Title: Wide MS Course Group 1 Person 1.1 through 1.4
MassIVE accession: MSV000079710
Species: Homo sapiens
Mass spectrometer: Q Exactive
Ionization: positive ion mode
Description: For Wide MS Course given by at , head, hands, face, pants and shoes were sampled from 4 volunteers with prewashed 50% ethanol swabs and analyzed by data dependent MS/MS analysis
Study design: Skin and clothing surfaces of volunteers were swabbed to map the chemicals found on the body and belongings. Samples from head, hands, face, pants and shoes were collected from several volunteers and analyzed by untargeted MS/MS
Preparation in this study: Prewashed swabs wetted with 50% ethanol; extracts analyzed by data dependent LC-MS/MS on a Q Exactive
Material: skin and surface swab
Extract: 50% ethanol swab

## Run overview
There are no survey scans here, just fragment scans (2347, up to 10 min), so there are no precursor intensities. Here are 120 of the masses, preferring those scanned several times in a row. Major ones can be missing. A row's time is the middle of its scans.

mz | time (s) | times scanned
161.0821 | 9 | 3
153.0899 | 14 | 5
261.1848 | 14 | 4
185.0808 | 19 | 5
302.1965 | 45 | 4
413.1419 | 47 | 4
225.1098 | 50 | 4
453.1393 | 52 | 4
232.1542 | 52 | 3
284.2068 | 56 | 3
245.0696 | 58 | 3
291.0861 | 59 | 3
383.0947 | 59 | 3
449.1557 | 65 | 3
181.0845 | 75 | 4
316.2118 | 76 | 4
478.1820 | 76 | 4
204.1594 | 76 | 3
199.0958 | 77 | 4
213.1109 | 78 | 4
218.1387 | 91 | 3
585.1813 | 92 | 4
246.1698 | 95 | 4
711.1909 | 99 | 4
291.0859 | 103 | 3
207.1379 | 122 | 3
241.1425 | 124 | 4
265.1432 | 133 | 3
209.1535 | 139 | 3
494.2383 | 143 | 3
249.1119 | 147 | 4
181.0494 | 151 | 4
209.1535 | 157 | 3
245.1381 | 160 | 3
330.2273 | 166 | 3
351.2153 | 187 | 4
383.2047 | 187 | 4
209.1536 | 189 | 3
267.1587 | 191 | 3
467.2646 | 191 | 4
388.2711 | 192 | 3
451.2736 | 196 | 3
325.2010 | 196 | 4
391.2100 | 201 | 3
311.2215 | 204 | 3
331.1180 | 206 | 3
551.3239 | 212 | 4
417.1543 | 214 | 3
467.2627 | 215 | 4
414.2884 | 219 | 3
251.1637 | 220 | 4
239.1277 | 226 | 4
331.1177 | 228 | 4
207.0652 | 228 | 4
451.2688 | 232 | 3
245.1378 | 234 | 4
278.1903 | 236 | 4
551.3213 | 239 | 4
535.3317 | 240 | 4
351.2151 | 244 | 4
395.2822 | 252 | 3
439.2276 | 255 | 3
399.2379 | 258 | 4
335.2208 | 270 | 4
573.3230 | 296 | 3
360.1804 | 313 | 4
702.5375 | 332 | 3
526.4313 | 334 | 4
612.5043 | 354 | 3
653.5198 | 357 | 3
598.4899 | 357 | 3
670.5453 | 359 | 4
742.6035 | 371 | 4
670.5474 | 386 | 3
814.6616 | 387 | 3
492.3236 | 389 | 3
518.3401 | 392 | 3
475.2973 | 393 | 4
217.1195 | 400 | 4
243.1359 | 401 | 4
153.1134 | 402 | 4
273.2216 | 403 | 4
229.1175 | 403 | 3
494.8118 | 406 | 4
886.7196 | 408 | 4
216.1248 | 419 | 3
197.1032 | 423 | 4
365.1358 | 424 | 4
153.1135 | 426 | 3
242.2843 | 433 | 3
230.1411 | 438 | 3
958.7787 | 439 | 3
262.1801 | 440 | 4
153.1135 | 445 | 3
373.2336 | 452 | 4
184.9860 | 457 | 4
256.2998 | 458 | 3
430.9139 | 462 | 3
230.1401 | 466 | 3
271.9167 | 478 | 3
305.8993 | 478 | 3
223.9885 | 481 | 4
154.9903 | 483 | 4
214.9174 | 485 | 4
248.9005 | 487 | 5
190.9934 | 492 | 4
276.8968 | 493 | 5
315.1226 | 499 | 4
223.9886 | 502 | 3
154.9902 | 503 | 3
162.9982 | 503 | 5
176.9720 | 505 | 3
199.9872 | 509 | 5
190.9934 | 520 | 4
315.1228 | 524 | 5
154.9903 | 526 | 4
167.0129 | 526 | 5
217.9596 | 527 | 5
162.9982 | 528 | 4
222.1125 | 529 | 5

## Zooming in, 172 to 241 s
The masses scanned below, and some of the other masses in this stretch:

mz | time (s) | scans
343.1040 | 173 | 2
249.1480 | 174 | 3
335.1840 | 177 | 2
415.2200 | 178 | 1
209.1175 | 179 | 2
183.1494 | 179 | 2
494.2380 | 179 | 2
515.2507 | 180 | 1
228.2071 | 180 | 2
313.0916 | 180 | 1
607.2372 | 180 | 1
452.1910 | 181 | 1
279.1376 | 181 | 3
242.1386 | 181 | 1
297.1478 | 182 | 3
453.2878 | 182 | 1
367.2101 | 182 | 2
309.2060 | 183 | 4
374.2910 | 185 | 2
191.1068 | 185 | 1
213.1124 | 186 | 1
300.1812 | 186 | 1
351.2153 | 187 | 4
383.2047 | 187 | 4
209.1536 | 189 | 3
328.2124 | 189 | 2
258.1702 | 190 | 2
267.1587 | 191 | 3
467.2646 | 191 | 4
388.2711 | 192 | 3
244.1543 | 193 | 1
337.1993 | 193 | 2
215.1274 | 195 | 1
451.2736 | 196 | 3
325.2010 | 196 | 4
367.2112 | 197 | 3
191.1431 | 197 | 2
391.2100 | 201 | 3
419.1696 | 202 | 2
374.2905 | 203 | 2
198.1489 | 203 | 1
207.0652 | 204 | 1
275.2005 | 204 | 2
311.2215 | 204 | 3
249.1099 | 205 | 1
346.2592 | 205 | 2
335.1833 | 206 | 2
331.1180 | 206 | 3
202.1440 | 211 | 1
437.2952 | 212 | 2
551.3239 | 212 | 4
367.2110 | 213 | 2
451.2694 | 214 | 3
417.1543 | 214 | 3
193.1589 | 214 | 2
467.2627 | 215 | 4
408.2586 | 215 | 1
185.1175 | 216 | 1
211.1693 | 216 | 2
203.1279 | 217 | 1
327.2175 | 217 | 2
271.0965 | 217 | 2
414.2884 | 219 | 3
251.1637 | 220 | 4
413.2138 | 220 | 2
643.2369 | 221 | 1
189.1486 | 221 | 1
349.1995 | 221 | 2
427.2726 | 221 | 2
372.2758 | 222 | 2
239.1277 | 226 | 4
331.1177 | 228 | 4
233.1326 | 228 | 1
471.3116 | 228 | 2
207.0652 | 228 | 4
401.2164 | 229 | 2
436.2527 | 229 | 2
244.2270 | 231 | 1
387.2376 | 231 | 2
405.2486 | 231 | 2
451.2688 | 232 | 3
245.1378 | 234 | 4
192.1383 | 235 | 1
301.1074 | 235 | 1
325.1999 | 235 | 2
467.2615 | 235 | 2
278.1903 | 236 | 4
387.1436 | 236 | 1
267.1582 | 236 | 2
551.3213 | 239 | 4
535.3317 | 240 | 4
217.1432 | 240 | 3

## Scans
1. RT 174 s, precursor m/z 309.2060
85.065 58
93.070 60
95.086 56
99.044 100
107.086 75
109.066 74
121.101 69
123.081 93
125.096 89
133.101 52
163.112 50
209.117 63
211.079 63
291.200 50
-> Composition C18H29O4+; not identified further.
Peaks:
- 85.065 = C5H9O+
- 93.070 = C7H9+
- 95.086 = C7H11+
- 99.044 = C5H7O2+
- 107.086 = C8H11+
- 121.101 = C9H13+
- 133.101 = C10H13+
- 163.112 = C11H15O+
- 209.117 = C12H17O3+

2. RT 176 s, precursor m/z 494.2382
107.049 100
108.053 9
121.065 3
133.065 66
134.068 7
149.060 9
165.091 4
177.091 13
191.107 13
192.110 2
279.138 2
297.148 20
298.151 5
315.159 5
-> Putatively 1,7-bis(4-hydroxyphenyl)-5-[(2R,3R,4S,5S,6R)-3,4,5-trihydroxy-6-(hydroxymethyl)oxan-2-yl]oxyheptan-3-one (C25H32O9, [M+NH4]+): O=C(CCc1ccc(O)cc1)CC(CCc1ccc(O)cc1)OC1OC(CO)C(O)C(O)C1O Isomers are not excluded. (Diarylheptanoids).
Peaks:
- 107.049 = C7H7O+
- 121.065 = C8H9O+
- 133.065 = C9H9O+
- 149.060 = C9H9O2+
- 165.091 = C10H13O2+
- 177.091 = C11H13O2+
- 191.107 = C12H15O2+
- 297.148 = C19H21O3+
- 315.159 = C19H23O4+

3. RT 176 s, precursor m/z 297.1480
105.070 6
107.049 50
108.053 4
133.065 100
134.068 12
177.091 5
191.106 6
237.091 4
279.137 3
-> Composition C19H21O3+; not identified further.
Peaks:
- 105.070 = C8H9+
- 107.049 = C7H7O+
- 133.065 = C9H9O+
- 177.091 = C11H13O2+
- 191.106 = C12H15O2+

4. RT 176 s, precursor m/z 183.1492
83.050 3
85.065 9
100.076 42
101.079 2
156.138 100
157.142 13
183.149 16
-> Composition C10H19N2O+; not identified further.
Peaks:
- 85.065 = C5H9O+ loss of C5H10N2
- 100.076 = C5H10NO+ loss of C5H9N
- 156.138 = C9H18NO+ loss of HCN
- 183.149 = precursor

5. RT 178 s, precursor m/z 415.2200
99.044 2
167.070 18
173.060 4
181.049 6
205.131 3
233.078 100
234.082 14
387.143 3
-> No formula scored well. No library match.

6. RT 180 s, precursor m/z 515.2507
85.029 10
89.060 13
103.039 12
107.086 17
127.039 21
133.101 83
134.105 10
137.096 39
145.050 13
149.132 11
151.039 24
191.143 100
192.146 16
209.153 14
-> Ion C25H39O11+, likely [M+H]+ of C25H38O11; structure open. Class: Saccharolipids.
Peaks:
- 85.029 = C4H5O2+
- 89.060 = C4H9O2+
- 103.039 = C4H7O3+
- 107.086 = C8H11+
- 127.039 = C6H7O3+
- 133.101 = C10H13+
- 137.096 = C9H13O+
- 145.050 = C6H9O4+
- 149.132 = C11H17+
- 151.039 = C8H7O3+
- 191.143 = C13H19O+
- 209.153 = C13H21O2+
Candidates for C25H38O11 [M+H]+, with the chance of each:
- CC1=CC(=O)CC(C)(C)C1C=CC(C)OC1OC(CO)C(O)C(OC(=O)CC(C)(O)CC(=O)O)C1O (in silico) (8%)
- CC1=CC(=O)CC(C)(C)C1C=CC(C)OC1OC(COC(=O)CC(C)(O)CC(=O)O)C(O)C(O)C1O (in silico) (7%)
- none of these (85%)

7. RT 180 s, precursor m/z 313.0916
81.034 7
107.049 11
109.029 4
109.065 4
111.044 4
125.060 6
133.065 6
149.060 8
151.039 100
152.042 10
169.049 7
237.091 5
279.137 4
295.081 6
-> Composition C14H17O8+; not identified further.
Peaks:
- 81.034 = C5H5O+
- 107.049 = C7H7O+
- 125.060 = C7H9O2+
- 133.065 = C9H9O+
- 149.060 = C9H9O2+
- 151.039 = C8H7O3+
- 169.049 = C8H9O4+
- 295.081 = C14H15O7+ loss of H2O

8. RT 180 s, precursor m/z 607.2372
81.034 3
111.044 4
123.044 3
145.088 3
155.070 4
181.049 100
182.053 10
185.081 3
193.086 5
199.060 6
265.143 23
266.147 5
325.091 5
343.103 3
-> Composition C30H39O13+; not identified further.
Peaks:
- 181.049 = C9H9O4+
- 193.086 = C11H13O3+
- 199.060 = C9H11O5+
- 265.143 = C15H21O4+
- 325.091 = C15H17O8+

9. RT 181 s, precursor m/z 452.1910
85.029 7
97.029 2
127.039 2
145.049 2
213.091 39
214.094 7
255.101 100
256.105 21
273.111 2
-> Ion C22H30NO9+; neutral C22H26O9, RDBE 10; structure open.
Peaks:
- 85.029 = C4H5O2+
- 213.091 = C14H13O2+
- 255.101 = C16H15O3+

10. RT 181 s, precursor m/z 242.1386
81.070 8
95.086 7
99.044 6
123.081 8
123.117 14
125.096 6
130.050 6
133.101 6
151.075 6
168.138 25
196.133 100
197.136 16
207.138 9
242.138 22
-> Ion C12H20NO4+, likely [M+H]+ of C12H19NO4; structure open.
Peaks:
- 81.070 = C6H9+
- 95.086 = C7H11+
- 99.044 = C5H7O2+
- 123.117 = C9H15+
- 130.050 = C5H8NO3+
- 133.101 = C10H13+
- 151.075 = C9H11O2+ loss of C3H9NO2
- 168.138 = C10H18NO+ loss of C2H2O3
- 196.133 = C11H18NO2+ loss of CH2O2
- 242.138 = precursor
Candidates for C12H19NO4 [M+H]+, with the chance of each:
- CCC(C)(C)C(=O)C(=O)N1CCCC1C(=O)O (7%)
- CCCCCCC(=O)N1C(=O)CCC1C(=O)O (in silico) (4%)
- none of these (89%)

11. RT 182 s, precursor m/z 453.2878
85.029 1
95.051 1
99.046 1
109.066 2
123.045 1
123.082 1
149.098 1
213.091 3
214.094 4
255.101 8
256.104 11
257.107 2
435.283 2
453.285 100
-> Low-mass fragments fit 85.029 C4H5O2+. No formula scored well. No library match.

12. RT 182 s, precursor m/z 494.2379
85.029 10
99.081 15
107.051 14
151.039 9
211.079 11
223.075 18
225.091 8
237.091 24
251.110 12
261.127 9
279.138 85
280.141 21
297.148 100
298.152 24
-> Ion C25H36NO9+, likely [M+NH4]+ of C25H32O9; structure open.

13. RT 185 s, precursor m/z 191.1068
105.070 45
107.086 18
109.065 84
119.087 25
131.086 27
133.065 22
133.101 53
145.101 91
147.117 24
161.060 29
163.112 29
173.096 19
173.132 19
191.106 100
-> Composition C12H15O2+; not identified further.
Peaks:
- 105.070 = C8H9+ loss of C4H6O2
- 107.086 = C8H11+ loss of C4H4O2
- 109.065 = C7H9O+ loss of C5H6O
- 131.086 = C10H11+ loss of C2H4O2
- 133.065 = C9H9O+ loss of C3H6O
- 133.101 = C10H13+ loss of C2H2O2
- 145.101 = C11H13+ loss of CH2O2
- 147.117 = C11H15+ loss of CO2
- 161.060 = C10H9O2+ loss of C2H6
- 163.112 = C11H15O+ loss of CO
- 173.096 = C12H13O+ loss of H2O
- 191.106 = precursor

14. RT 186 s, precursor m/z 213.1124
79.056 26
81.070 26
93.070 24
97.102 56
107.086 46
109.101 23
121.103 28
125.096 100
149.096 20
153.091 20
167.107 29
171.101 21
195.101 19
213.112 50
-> Composition C11H17O4+; not identified further.
Peaks:
- 81.070 = C6H9+
- 93.070 = C7H9+
- 97.102 = C7H13+
- 107.086 = C8H11+
- 109.101 = C8H13+
- 149.096 = C10H13O+ loss of CH2O2 + H2O
- 153.091 = C9H13O2+ loss of C2H4O2
- 167.107 = C10H15O2+ loss of CH2O2
- 171.101 = C9H15O3+ loss of C2H2O
- 195.101 = C11H15O3+ loss of H2O
- 213.112 = precursor

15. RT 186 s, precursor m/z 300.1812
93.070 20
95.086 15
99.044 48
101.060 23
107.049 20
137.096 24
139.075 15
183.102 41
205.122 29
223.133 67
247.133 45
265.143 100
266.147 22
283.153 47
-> Ion C15H26NO5+, likely [M+NH4]+ of C15H22O5; structure open.
Peaks:
- 93.070 = C7H9+
- 95.086 = C7H11+
- 99.044 = C5H7O2+
- 101.060 = C5H9O2+
- 107.049 = C7H7O+
- 137.096 = C9H13O+
- 139.075 = C8H11O2+
- 183.102 = C10H15O3+
- 205.122 = C13H17O2+
- 223.133 = C13H19O3+ loss of C2H7NO2
- 247.133 = C15H19O3+ loss of 2 H2O + NH3
- 265.143 = C15H21O4+ loss of H2O + NH3
- 283.153 = C15H23O5+ loss of NH3

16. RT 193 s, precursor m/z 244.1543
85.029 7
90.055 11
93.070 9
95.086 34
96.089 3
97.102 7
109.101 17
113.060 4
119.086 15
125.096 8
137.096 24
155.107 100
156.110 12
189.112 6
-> Composition C12H22NO4+; not identified further.
Peaks:
- 85.029 = C4H5O2+
- 90.055 = C3H8NO2+
- 93.070 = C7H9+
- 95.086 = C7H11+
- 97.102 = C7H13+
- 109.101 = C8H13+
- 113.060 = C6H9O2+
- 119.086 = C9H11+
- 137.096 = C9H13O+
- 155.107 = C9H15O2+ loss of C3H7NO2
- 189.112 = C9H17O4+ loss of C3H5N

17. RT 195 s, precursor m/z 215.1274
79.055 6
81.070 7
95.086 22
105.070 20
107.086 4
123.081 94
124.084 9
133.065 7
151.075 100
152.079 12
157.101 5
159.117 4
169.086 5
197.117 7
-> Composition C11H19O4+; not identified further.
Peaks:
- 79.055 = C6H7+
- 81.070 = C6H9+
- 95.086 = C7H11+
- 105.070 = C8H9+
- 107.086 = C8H11+
- 133.065 = C9H9O+
- 151.075 = C9H11O2+
- 169.086 = C9H13O3+ loss of C2H6O
- 197.117 = C11H17O3+ loss of H2O

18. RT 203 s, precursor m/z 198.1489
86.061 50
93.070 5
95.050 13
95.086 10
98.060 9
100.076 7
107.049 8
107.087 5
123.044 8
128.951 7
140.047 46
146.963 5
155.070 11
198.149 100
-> Composition C11H20NO2+; not identified further.
Peaks:
- 86.061 = C4H8NO+
- 93.070 = C7H9+
- 95.050 = C6H7O+
- 95.086 = C7H11+
- 98.060 = C5H8NO+
- 100.076 = C5H10NO+ loss of C6H10O
- 107.049 = C7H7O+
- 198.149 = precursor

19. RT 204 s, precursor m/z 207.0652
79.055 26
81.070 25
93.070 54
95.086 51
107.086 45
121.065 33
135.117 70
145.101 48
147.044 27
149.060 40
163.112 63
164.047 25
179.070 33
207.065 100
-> Composition C11H11O4+; not identified further.
Peaks:
- 79.055 = C6H7+
- 93.070 = C7H9+
- 107.086 = C8H11+ loss of C3O4
- 121.065 = C8H9O+ loss of C3H2O3
- 147.044 = C9H7O2+ loss of C2H4O2
- 149.060 = C9H9O2+ loss of C2H2O2
- 164.047 = C9H8O3+•
- 179.070 = C10H11O3+ loss of CO
- 207.065 = precursor

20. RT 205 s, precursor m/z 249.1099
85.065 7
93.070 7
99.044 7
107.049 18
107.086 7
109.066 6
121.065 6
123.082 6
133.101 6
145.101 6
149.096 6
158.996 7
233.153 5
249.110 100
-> Ion C12H18NaO4+, likely [M+Na]+ of C12H18O4; structure open. This ion alone may not settle the call.
Peaks:
- 85.065 = C5H9O+
- 93.070 = C7H9+
- 99.044 = C5H7O2+
- 107.049 = C7H7O+
- 107.086 = C8H11+
- 121.065 = C8H9O+
- 133.101 = C10H13+
- 145.101 = C11H13+
- 149.096 = C10H13O+
- 249.110 = precursor

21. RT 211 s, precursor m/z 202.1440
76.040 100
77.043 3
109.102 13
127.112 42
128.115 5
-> Putatively Capryloylglycine (C10H19NO3, [M+H]+): CCCCCCCC(=O)NCC(=O)O. Class: Organic acids and derivatives > Carboxylic acids and derivatives.
Peaks:
- 76.040 = C2H6NO2+
- 109.102 = C8H13+ loss of C2H7NO3
- 127.112 = C8H15O+ (*C(=O)CCCCCCC)

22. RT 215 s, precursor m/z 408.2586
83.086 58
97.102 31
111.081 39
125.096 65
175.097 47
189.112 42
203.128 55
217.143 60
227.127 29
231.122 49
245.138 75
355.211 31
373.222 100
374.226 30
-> Composition C19H38NO8+; not identified further.
Peaks:
- 83.086 = C6H11+
- 97.102 = C7H13+
- 111.081 = C7H11O+
- 175.097 = C8H15O4+
- 189.112 = C9H17O4+
- 203.128 = C10H19O4+
- 217.143 = C11H21O4+
- 231.122 = C11H19O5+
- 245.138 = C12H21O5+
- 355.211 = C19H31O6+ loss of 2 H2O + NH3
- 373.222 = C19H33O7+ loss of H2O + NH3

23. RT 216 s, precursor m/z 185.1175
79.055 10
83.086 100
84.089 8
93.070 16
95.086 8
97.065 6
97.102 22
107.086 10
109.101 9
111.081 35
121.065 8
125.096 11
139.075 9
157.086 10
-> Composition C10H17O3+; not identified further.
Peaks:
- 79.055 = C6H7+
- 83.086 = C6H11+
- 93.070 = C7H9+ loss of C3H8O3
- 95.086 = C7H11+ loss of C3H6O3
- 97.065 = C6H9O+ loss of C4H8O2
- 97.102 = C7H13+ loss of C3H4O3
- 107.086 = C8H11+ loss of C2H6O3
- 109.101 = C8H13+ loss of C2H4O3
- 111.081 = C7H11O+ loss of C3H6O2
- 121.065 = C8H9O+
- 139.075 = C8H11O2+ loss of C2H6O
- 157.086 = C8H13O3+ loss of C2H4

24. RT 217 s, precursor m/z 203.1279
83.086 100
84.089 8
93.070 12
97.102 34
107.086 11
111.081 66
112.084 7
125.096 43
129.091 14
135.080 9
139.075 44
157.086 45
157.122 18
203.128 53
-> Composition C10H19O4+; not identified further.
Peaks:
- 83.086 = C6H11+
- 93.070 = C7H9+
- 97.102 = C7H13+
- 107.086 = C8H11+
- 111.081 = C7H11O+ loss of C3H8O3
- 129.091 = C7H13O2+ loss of C3H6O2
- 139.075 = C8H11O2+
- 157.086 = C8H13O3+ loss of C2H6O
- 157.122 = C9H17O2+ loss of CH2O2
- 203.128 = precursor

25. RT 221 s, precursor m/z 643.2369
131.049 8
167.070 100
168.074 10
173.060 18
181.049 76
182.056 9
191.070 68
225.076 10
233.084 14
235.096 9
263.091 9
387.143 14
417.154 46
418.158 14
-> Ion C33H39O13+, likely [M+H]+ of C33H38O13; structure open. Class: Furanoid lignans.
Peaks:
- 131.049 = C9H7O+
- 167.070 = C9H11O3+
- 173.060 = C11H9O2+
- 181.049 = C9H9O4+
- 191.070 = C11H11O3+
- 225.076 = C11H13O5+
- 235.096 = C13H15O4+
- 263.091 = C14H15O5+
- 387.143 = C21H23O7+
- 417.154 = C22H25O8+

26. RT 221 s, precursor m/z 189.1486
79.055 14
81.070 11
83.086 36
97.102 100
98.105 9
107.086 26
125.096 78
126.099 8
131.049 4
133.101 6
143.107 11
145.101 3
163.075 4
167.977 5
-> Ion C10H21O3+, likely [M+H]+ of C10H20O3; structure open. Class: Fatty Acyls.
Peaks:
- 79.055 = C6H7+
- 81.070 = C6H9+
- 83.086 = C6H11+
- 97.102 = C7H13+ loss of C3H8O3
- 107.086 = C8H11+
- 143.107 = C8H15O2+ loss of C2H6O

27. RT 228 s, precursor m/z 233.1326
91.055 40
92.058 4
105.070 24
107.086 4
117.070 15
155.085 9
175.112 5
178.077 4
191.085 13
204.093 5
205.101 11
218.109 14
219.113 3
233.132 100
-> Composition C18H17+; not identified further.
Peaks:
- 91.055 = C7H7+
- 105.070 = C8H9+
- 107.086 = C8H11+
- 117.070 = C9H9+
- 155.085 = C12H11+ loss of C6H6
- 191.085 = C15H11+ loss of C3H6
- 204.093 = C16H12+•
- 205.101 = C16H13+ loss of C2H4
- 218.109 = C17H14+•
- 233.132 = precursor

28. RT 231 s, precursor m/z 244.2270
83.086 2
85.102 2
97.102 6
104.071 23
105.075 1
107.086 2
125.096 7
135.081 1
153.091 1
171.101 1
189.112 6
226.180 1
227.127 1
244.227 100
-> Composition C14H30NO2+; not identified further.
Peaks:
- 83.086 = C6H11+
- 85.102 = C6H13+
- 97.102 = C7H13+
- 104.071 = C4H10NO2+
- 107.086 = C8H11+
- 244.227 = precursor

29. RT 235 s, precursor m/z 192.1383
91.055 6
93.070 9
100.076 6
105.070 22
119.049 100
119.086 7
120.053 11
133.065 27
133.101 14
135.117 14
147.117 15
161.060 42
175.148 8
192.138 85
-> Composition C12H18NO+; not identified further.
Peaks:
- 91.055 = C7H7+
- 93.070 = C7H9+ loss of C5H9NO
- 100.076 = C5H10NO+ loss of C7H8
- 105.070 = C8H9+ loss of C4H9NO
- 119.049 = C8H7O+ loss of C4H11N
- 119.086 = C9H11+ loss of C3H7NO
- 133.065 = C9H9O+ loss of C3H9N
- 133.101 = C10H13+ loss of C2H5NO
- 135.117 = C10H15+ loss of C2H3NO
- 147.117 = C11H15+ loss of CH3NO
- 192.138 = precursor

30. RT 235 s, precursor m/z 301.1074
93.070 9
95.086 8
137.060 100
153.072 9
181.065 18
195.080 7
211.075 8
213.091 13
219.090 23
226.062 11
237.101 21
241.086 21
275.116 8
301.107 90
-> Ion formula probably C17H17O5+. A better scan would help confirm this.
Peaks:
- 93.070 = C7H9+
- 95.086 = C7H11+
- 137.060 = C8H9O2+
- 181.065 = C13H9O+
- 195.080 = C14H11O+
- 211.075 = C14H11O2+ loss of C3H6O3
- 213.091 = C14H13O2+ loss of C3H4O3
- 226.062 = C14H10O3+•
- 241.086 = C15H13O3+ loss of C2H4O2
- 301.107 = precursor

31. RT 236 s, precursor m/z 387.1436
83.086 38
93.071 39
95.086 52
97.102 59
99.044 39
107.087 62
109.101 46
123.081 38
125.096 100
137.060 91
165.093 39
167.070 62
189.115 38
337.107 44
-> Ion formula probably C21H23O7+. A better scan would help confirm this.
Peaks:
- 83.086 = C6H11+
- 95.086 = C7H11+
- 97.102 = C7H13+
- 99.044 = C5H7O2+
- 109.101 = C8H13+
- 137.060 = C8H9O2+
- 167.070 = C9H11O3+
- 337.107 = C20H17O5+

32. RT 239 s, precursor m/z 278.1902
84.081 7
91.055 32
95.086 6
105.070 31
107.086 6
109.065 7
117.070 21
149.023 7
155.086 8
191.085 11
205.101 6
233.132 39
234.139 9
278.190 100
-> Composition C20H24N+; not identified further. Class: Dibenzocycloheptenes.
Peaks:
- 84.081 = C5H10N+
- 91.055 = C7H7+
- 95.086 = C7H11+
- 105.070 = C8H9+
- 107.086 = C8H11+
- 117.070 = C9H9+
- 155.086 = C12H11+
- 191.085 = C15H11+ loss of C5H13N
- 205.101 = C16H13+ loss of C4H11N
- 233.132 = C18H17+ loss of C2H7N
- 278.190 = precursor

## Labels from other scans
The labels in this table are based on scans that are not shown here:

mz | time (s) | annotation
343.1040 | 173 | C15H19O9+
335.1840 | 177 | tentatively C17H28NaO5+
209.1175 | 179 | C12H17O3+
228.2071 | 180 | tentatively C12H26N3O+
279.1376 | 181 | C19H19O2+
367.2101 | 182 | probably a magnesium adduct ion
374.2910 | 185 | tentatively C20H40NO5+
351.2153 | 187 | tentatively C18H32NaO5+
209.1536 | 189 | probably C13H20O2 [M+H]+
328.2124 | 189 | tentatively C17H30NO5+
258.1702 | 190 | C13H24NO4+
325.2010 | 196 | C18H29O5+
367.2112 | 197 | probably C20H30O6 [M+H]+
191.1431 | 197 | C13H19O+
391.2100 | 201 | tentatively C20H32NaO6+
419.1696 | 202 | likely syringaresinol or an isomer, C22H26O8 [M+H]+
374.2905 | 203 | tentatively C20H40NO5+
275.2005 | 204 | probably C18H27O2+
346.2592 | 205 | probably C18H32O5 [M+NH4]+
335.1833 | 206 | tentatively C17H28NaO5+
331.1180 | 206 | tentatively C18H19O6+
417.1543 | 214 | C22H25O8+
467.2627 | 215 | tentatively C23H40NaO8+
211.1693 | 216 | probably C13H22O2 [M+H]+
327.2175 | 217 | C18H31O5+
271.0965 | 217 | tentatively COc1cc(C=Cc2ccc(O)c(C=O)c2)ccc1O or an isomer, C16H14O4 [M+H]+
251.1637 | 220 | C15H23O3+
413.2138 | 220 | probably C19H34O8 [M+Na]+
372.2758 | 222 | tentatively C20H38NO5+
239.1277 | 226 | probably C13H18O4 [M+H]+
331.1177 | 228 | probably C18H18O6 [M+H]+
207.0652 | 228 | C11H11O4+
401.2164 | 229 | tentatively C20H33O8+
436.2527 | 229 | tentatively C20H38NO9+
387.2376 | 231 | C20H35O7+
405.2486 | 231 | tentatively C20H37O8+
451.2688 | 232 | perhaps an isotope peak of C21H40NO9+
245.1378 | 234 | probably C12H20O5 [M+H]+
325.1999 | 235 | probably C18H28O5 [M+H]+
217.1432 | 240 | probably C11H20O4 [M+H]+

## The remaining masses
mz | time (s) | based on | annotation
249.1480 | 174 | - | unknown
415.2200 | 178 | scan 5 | unknown
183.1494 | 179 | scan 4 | C10H19N2O+
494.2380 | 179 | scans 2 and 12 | putatively 1,7-bis(4-hydroxyphenyl)-5-[(2R,3R,4S,5S,6R)-3,4,5-trihydroxy-6-(hydroxymethyl)oxan-2-yl]oxyheptan-3-one or an isomer, C25H32O9 [M+NH4]+
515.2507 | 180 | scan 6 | probably C25H38O11 [M+H]+
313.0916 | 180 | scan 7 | C14H17O8+
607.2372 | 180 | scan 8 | C30H39O13+
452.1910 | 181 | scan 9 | C22H30NO9+
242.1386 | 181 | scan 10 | probably C12H19NO4 [M+H]+
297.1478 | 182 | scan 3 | C19H21O3+
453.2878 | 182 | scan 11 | unknown
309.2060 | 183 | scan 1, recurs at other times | C18H29O4+ (perhaps background, or a peak's tail)
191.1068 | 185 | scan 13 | C12H15O2+
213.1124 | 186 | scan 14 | C11H17O4+
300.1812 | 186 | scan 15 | probably C15H22O5 [M+NH4]+
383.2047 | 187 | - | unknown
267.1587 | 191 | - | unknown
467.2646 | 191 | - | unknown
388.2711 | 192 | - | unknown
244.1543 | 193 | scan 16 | C12H22NO4+
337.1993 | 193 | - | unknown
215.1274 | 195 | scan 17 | C11H19O4+
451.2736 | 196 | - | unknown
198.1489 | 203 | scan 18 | C11H20NO2+
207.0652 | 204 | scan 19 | C11H11O4+
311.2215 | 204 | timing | probably [M+H-H2O]+ of the molecule that gives 346.2592 (C18H32O5)
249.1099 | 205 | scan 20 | probably C12H18O4 [M+Na]+
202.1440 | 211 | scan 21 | putatively Capryloylglycine, C10H19NO3 [M+H]+
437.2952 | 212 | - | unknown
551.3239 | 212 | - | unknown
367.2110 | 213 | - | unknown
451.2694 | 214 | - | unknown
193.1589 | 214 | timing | probably [M+H-H2O]+ of the molecule that gives 211.1693 (C13H22O2)
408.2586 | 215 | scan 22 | C19H38NO8+
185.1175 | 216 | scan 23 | C10H17O3+
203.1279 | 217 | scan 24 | C10H19O4+
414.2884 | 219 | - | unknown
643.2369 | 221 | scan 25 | probably C33H38O13 [M+H]+
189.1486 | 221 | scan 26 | probably C10H20O3 [M+H]+
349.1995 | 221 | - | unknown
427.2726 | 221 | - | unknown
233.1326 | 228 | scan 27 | C18H17+
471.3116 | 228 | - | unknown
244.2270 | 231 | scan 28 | C14H30NO2+
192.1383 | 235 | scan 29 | C12H18NO+
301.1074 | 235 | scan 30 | tentatively C17H17O5+
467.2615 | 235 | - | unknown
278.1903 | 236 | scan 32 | C20H24N+
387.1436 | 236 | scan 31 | tentatively C21H23O7+
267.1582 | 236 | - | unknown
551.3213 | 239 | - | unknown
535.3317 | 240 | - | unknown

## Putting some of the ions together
- At 205 s, 2 masses probably come from one molecule, C18H32O5: 346.2592 [M+NH4]+ and 311.2215 [M+H-H2O]+.
- At 216 s, 2 masses probably come from one molecule, C13H22O2: 211.1693 [M+H]+ and 193.1589 [M+H-H2O]+.